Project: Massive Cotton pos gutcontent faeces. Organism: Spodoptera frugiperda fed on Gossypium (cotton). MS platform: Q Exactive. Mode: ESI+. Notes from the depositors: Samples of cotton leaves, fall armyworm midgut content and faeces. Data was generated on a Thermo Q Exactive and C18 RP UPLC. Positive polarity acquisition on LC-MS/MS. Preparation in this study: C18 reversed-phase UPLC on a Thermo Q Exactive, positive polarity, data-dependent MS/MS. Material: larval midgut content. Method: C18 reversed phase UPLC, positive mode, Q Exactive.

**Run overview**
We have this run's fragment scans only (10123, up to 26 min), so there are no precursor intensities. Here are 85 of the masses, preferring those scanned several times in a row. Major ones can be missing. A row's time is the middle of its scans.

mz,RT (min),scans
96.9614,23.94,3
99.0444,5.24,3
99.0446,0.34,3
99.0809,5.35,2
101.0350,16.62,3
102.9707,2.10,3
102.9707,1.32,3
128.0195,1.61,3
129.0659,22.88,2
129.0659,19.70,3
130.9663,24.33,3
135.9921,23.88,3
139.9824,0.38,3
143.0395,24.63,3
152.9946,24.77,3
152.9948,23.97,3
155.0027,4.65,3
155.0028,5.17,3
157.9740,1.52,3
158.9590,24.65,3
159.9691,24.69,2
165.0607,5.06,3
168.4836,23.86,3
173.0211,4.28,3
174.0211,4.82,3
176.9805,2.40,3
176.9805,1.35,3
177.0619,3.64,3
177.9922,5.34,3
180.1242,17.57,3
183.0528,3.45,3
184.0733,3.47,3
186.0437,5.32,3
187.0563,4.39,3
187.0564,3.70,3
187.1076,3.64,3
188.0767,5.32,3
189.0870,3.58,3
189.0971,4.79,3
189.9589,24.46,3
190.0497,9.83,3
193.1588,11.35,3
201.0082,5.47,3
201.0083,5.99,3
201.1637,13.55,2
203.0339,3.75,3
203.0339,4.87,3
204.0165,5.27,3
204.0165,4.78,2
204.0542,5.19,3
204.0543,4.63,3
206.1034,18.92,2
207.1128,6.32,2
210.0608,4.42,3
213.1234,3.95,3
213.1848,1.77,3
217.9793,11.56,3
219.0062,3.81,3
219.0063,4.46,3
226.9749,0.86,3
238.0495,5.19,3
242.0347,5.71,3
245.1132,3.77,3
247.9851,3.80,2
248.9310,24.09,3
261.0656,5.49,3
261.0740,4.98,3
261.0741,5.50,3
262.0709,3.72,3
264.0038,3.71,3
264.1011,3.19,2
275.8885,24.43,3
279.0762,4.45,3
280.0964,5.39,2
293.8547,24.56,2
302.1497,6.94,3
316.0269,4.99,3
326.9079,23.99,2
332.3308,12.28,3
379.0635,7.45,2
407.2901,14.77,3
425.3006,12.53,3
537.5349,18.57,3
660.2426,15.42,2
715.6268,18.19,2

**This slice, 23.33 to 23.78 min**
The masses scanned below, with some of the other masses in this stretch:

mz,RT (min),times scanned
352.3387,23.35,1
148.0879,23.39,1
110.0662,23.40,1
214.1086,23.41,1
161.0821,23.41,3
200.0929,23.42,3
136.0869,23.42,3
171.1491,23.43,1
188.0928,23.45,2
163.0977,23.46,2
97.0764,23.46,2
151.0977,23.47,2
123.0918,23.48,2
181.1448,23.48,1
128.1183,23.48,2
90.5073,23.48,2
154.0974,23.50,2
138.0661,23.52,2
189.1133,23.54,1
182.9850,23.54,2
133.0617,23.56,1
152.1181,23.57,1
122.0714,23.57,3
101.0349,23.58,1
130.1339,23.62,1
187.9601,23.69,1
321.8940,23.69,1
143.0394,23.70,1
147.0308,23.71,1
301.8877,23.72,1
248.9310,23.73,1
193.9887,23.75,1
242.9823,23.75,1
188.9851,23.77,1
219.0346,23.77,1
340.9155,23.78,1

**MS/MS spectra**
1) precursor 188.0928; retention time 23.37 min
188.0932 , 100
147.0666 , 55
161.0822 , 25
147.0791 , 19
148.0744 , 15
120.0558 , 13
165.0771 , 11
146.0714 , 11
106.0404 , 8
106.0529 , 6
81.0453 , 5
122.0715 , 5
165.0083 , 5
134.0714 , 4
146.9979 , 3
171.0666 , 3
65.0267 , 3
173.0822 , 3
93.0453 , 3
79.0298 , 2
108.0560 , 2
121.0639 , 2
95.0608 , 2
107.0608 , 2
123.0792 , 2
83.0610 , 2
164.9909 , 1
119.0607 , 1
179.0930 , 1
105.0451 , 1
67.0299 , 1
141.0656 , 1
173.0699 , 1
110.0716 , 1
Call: Composition C9H10N5+; not identified further.
Peak formulas, by exact mass: 81.0453 = C4H5N2+; 93.0453 = C5H5N2+ (C4H5N3 lost); 106.0404 = C5H4N3+ (C4H6N2 lost); 106.0529 = C6H6N2+•; 120.0558 = C6H6N3+ (C3H4N2 lost); 122.0715 = C6H8N3+ (C3H2N2 lost); 134.0714 = C7H8N3+ (C2H2N2 lost); 146.0714 = C8H8N3+ (CH2N2 lost); 147.0666 = C7H7N4+ (C2H3N lost); 147.0791 = C8H9N3+•; 148.0744 = C7H8N4+•; 161.0822 = C8H9N4+ (HCN lost); 171.0666 = C9H7N4+ (NH3 lost); 188.0932 = C9H10N5+ precursor

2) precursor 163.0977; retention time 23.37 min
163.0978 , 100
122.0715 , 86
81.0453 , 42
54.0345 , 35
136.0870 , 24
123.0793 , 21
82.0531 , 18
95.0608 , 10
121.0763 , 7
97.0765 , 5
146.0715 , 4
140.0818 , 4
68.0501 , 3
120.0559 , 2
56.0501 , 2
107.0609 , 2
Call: Composition C8H11N4+; not identified further.
Peak formulas, by exact mass: 54.0345 = C3H4N+; 81.0453 = C4H5N2+ (C4H6N2 lost); 95.0608 = C5H7N2+ (C3H4N2 lost); 97.0765 = C5H9N2+ (C3H2N2 lost); 121.0763 = C7H9N2+ (CH2N2 lost); 122.0715 = C6H8N3+ (C2H3N lost); 123.0793 = C6H9N3+•; 136.0870 = C7H10N3+ (HCN lost); 146.0715 = C8H8N3+ (NH3 lost); 163.0978 = C8H11N4+ precursor

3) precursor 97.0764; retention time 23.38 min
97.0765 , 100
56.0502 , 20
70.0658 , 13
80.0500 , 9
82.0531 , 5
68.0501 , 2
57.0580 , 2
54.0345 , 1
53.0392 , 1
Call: Composition C5H9N2+; not identified further.
Peak formulas, by exact mass: 54.0345 = C3H4N+ (C2H5N lost); 56.0502 = C3H6N+ (C2H3N lost); 68.0501 = C4H6N+ (CH3N lost); 70.0658 = C4H8N+ (HCN lost); 80.0500 = C5H6N+ (NH3 lost); 97.0765 = C5H9N2+ precursor

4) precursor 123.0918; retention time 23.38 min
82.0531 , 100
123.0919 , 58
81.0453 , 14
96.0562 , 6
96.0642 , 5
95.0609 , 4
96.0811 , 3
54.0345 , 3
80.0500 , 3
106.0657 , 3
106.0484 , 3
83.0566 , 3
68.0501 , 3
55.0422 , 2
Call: C7H11N2+; most likely C7H10N2 as [M+H]+. No structure assigned.
Structure candidates for C7H10N2 [M+H]+, most likely first: N-prop-2-enyl-1H-pyrrol-2-amine, C=CCNc1ccc[nH]1, p=26%; N-prop-2-enyl-1H-pyrrol-3-amine, C=CCNc1cc[nH]c1, p=11%; N-prop-2-enylpyrrol-1-amine, C=CCNn1cccc1, p=4%; not listed, p=59%
Peak formulas, by exact mass: 81.0453 = C4H5N2+ (C3H6 lost); 123.0919 = C7H11N2+ precursor

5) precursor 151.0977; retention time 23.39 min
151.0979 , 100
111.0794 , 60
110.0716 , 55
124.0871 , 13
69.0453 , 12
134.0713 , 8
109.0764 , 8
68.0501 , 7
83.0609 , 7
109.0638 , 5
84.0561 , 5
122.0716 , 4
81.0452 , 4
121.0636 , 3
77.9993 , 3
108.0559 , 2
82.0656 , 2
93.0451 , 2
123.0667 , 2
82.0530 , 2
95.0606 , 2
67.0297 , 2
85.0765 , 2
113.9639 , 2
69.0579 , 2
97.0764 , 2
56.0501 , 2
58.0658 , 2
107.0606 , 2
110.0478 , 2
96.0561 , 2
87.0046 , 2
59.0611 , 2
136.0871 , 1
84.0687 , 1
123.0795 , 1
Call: Composition C7H11N4+; not identified further.
Peak formulas, by exact mass: 68.0501 = C4H6N+ (C3H5N3 lost); 69.0453 = C3H5N2+ (C4H6N2 lost); 81.0452 = C4H5N2+ (C3H6N2 lost); 83.0609 = C4H7N2+ (C3H4N2 lost); 84.0561 = C3H6N3+ (C4H5N lost); 109.0764 = C6H9N2+ (CH2N2 lost); 110.0716 = C5H8N3+ (C2H3N lost); 122.0716 = C6H8N3+ (CH3N lost); 124.0871 = C6H10N3+ (HCN lost); 134.0713 = C7H8N3+ (NH3 lost); 151.0979 = C7H11N4+ precursor

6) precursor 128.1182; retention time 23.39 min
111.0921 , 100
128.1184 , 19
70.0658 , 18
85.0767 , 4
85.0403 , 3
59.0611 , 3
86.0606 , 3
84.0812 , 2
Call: Composition C6H14N3+; not identified further.
Structure candidates for C6H13N3 [M+H]+, most likely first: (2-methyl-1,4,5,6-tetrahydropyrimidin-6-yl)methanamine, CC1=NCCC(CN)N1, p=13%; 3-(3-aminopropylamino)propanenitrile, N#CCCNCCCN, p=6%; not listed, p=81%
Peak formulas, by exact mass: 70.0658 = C4H8N+ (C2H6N2 lost); 111.0921 = C6H11N2+ (NH3 lost); 128.1184 = C6H14N3+ precursor

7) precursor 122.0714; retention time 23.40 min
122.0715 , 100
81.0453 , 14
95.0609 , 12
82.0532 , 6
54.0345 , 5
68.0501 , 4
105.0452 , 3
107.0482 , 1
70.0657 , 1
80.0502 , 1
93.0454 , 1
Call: Composition C6H8N3+; not identified further.
Peak formulas, by exact mass: 54.0345 = C3H4N+ (C3H4N2 lost); 68.0501 = C4H6N+ (C2H2N2 lost); 81.0453 = C4H5N2+ (C2H3N lost); 95.0609 = C5H7N2+ (HCN lost); 105.0452 = C6H5N2+ (NH3 lost); 122.0715 = C6H8N3+ precursor

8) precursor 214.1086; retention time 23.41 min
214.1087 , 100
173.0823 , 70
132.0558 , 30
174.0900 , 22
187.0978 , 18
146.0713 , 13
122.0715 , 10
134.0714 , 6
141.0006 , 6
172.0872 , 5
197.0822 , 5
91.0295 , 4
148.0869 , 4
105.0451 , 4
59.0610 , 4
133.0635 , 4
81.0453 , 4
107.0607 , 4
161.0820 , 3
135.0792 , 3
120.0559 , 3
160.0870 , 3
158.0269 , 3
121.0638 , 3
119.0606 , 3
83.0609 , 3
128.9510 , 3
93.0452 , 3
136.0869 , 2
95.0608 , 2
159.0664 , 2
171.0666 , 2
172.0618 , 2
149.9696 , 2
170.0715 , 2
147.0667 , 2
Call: Composition C11H12N5+; not identified further.
Peak formulas, by exact mass: 59.0610 = C2H7N2+; 81.0453 = C4H5N2+; 83.0609 = C4H7N2+; 91.0295 = C5H3N2+; 105.0451 = C6H5N2+; 107.0607 = C6H7N2+; 119.0606 = C7H7N2+ (C4H5N3 lost); 120.0559 = C6H6N3+ (C5H6N2 lost); 122.0715 = C6H8N3+ (C5H4N2 lost); 132.0558 = C7H6N3+ (C4H6N2 lost); 134.0714 = C7H8N3+ (C4H4N2 lost); 146.0713 = C8H8N3+ (C3H4N2 lost); 148.0869 = C8H10N3+ (C3H2N2 lost); 160.0870 = C9H10N3+ (C2H2N2 lost); 161.0820 = C8H9N4+ (C3H3N lost); 172.0872 = C10H10N3+ (CH2N2 lost); 173.0823 = C9H9N4+ (C2H3N lost); 174.0900 = C9H10N4+•; 187.0978 = C10H11N4+ (HCN lost); 197.0822 = C11H9N4+ (NH3 lost); 214.1087 = C11H12N5+ precursor

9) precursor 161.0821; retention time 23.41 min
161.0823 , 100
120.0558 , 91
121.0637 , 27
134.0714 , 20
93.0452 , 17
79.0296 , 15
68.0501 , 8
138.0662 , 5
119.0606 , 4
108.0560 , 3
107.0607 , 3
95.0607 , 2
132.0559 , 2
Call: Composition C8H9N4+; not identified further.
Peak formulas, by exact mass: 68.0501 = C4H6N+ (C4H3N3 lost); 79.0296 = C4H3N2+ (C4H6N2 lost); 93.0452 = C5H5N2+ (C3H4N2 lost); 119.0606 = C7H7N2+ (CH2N2 lost); 120.0558 = C6H6N3+ (C2H3N lost); 121.0637 = C6H7N3+•; 134.0714 = C7H8N3+ (HCN lost); 161.0823 = C8H9N4+ precursor

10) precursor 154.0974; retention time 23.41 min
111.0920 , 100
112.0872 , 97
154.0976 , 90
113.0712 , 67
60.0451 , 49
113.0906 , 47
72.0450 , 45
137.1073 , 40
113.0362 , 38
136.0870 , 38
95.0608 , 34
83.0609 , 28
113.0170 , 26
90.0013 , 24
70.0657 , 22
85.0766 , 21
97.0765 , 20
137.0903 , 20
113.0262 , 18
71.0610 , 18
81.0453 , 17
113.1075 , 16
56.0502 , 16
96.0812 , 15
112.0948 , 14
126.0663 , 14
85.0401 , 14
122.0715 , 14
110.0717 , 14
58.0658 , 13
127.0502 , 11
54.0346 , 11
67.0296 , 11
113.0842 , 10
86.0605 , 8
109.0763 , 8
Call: Composition C7H12N3O+; not identified further.
Peak formulas, by exact mass: 54.0346 = C3H4N+; 56.0502 = C3H6N+ (C4H6N2O lost); 58.0658 = C3H8N+ (C4H4N2O lost); 60.0451 = C2H6NO+ (C5H6N2 lost); 67.0296 = C3H3N2+ (C4H9NO lost); 70.0657 = C4H8N+ (C3H4N2O lost); 71.0610 = C3H7N2+ (C4H5NO lost); 72.0450 = C3H6NO+ (C4H6N2 lost); 81.0453 = C4H5N2+ (C3H7NO lost); 83.0609 = C4H7N2+ (C3H5NO lost); 85.0401 = C3H5N2O+ (C4H7N lost); 85.0766 = C4H9N2+ (C3H3NO lost); 86.0605 = C4H8NO+ (C3H4N2 lost); 95.0608 = C5H7N2+ (C2H5NO lost); 96.0812 = C6H10N+ (CH2N2O lost); 97.0765 = C5H9N2+ (C2H3NO lost); 109.0763 = C6H9N2+ (CH3NO lost); 110.0717 = C5H8N3+ (C2H4O lost); 111.0920 = C6H11N2+ (HNCO lost); 112.0872 = C5H10N3+ (C2H2O lost); 113.0712 = C5H9N2O+ (C2H3N lost); 122.0715 = C6H8N3+ (CH4O lost); 126.0663 = C5H8N3O+ (C2H4 lost); 136.0870 = C7H10N3+ (H2O lost); 154.0976 = C7H12N3O+ precursor

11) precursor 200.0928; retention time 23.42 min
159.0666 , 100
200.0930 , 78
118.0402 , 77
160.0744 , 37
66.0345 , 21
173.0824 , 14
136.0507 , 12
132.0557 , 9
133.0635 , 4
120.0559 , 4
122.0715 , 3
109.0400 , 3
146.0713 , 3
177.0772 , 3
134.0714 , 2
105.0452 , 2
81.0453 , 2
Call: Composition C10H10N5+; not identified further.
Peak formulas, by exact mass: 66.0345 = C4H4N+; 118.0402 = C6H4N3+ (C4H6N2 lost); 132.0557 = C7H6N3+ (C3H4N2 lost); 159.0666 = C8H7N4+ (C2H3N lost); 160.0744 = C8H8N4+•; 173.0824 = C9H9N4+ (HCN lost); 200.0930 = C10H10N5+ precursor

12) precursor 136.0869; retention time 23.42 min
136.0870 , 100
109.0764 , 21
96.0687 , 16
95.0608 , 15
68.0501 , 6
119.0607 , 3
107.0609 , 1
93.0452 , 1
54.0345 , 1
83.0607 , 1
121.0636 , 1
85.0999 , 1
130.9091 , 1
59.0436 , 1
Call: Composition C7H10N3+; not identified further.
Peak formulas, by exact mass: 54.0345 = C3H4N+ (C4H6N2 lost); 68.0501 = C4H6N+ (C3H4N2 lost); 83.0607 = C4H7N2+ (C3H3N lost); 93.0452 = C5H5N2+ (C2H5N lost); 95.0608 = C5H7N2+ (C2H3N lost); 107.0609 = C6H7N2+ (CH3N lost); 109.0764 = C6H9N2+ (HCN lost); 119.0607 = C7H7N2+ (NH3 lost); 136.0870 = C7H10N3+ precursor

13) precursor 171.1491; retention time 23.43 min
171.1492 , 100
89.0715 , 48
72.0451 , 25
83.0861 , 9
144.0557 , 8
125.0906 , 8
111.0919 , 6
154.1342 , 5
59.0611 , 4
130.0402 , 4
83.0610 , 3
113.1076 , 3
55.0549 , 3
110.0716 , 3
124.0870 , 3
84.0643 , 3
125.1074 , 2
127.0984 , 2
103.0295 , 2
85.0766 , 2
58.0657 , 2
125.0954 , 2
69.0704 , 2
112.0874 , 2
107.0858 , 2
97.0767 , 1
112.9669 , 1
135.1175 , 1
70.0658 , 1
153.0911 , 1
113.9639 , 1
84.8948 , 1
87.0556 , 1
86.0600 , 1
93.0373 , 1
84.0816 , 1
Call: C9H19N2O+; most likely C9H18N2O as [M+H]+. No structure assigned.
Peak formulas, by exact mass: 55.0549 = C4H7+; 59.0611 = C2H7N2+; 72.0451 = C3H6NO+ (C6H13N lost); 83.0610 = C4H7N2+ (C5H12O lost); 83.0861 = C6H11+ (C3H8N2O lost); 89.0715 = C3H9N2O+ (C6H10 lost); 111.0919 = C6H11N2+ (C3H8O lost); 113.1076 = C6H13N2+ (C3H6O lost); 125.1074 = C7H13N2+ (C2H6O lost); 171.1492 = C9H19N2O+ precursor

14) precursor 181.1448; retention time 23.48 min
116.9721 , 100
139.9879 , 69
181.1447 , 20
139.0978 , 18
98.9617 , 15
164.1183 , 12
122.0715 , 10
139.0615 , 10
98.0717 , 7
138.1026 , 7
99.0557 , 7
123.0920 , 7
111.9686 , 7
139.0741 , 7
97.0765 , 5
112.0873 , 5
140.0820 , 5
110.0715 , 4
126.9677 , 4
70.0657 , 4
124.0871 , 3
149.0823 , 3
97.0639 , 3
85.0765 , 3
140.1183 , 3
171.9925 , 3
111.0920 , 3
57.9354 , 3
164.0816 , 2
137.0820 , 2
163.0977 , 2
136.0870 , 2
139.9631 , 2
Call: Composition C9H17N4+; not identified further. Another ion of the same compound would help confirm this. Much of the strong signal is not assigned to this ion.

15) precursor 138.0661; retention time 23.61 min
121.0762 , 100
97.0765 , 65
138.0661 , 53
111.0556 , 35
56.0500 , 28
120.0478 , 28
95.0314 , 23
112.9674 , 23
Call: C6H8N3O+; most likely C6H7N3O as [M+H]+. No structure assigned.

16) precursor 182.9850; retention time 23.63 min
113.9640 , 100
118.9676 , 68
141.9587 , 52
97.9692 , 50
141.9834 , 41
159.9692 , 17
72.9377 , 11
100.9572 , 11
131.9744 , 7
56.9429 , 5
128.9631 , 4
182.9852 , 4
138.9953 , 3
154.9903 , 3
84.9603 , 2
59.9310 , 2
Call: Likely iron adduct ion: FeC5H7N2O2+.

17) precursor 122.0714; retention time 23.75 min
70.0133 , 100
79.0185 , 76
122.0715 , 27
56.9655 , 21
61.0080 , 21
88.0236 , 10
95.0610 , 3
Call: Best ion formula, uncertain: C6H8N3+. A better scan would help confirm this. Much of the strong signal is not assigned to this ion.

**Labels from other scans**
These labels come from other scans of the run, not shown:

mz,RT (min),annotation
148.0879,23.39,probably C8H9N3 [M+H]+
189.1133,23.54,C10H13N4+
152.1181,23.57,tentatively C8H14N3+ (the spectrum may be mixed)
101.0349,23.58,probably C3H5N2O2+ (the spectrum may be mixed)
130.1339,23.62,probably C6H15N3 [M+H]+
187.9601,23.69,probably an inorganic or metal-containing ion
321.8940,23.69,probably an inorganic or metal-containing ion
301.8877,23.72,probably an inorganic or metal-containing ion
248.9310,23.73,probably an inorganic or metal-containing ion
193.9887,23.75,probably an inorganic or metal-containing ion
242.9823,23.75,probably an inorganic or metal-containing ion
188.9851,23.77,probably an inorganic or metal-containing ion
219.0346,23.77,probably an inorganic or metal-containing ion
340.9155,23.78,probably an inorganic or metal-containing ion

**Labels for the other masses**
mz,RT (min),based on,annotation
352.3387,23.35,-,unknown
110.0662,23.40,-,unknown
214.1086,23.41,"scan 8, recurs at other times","C11H12N5+ (perhaps background, or a peak's tail)"
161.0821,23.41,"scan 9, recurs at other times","C8H9N4+ (perhaps background, or a peak's tail)"
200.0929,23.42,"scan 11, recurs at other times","C10H10N5+ (perhaps background, or a peak's tail)"
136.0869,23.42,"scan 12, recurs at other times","C7H10N3+ (perhaps background, or a peak's tail)"
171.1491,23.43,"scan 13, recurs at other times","probably C9H18N2O [M+H]+ (perhaps background, or a peak's tail)"
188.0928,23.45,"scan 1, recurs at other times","C9H10N5+ (perhaps background, or a peak's tail)"
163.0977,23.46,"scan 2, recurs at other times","C8H11N4+ (perhaps background, or a peak's tail)"
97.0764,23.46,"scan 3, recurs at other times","C5H9N2+ (perhaps background, or a peak's tail)"
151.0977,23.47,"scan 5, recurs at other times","C7H11N4+ (perhaps background, or a peak's tail)"
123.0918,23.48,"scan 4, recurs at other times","probably C7H10N2 [M+H]+ (perhaps background, or a peak's tail)"
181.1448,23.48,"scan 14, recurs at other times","probably C9H17N4+ (the spectrum may be mixed) (perhaps background, or a peak's tail)"
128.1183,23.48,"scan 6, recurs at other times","C6H14N3+ (perhaps background, or a peak's tail)"
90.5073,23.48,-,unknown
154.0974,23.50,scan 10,C7H12N3O+
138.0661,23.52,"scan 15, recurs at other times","probably C6H7N3O [M+H]+ (perhaps background, or a peak's tail)"
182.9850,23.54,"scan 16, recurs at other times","probably an iron adduct ion (perhaps background, or a peak's tail)"
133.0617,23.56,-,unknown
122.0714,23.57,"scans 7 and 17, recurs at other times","C6H8N3+ (perhaps background, or a peak's tail)"
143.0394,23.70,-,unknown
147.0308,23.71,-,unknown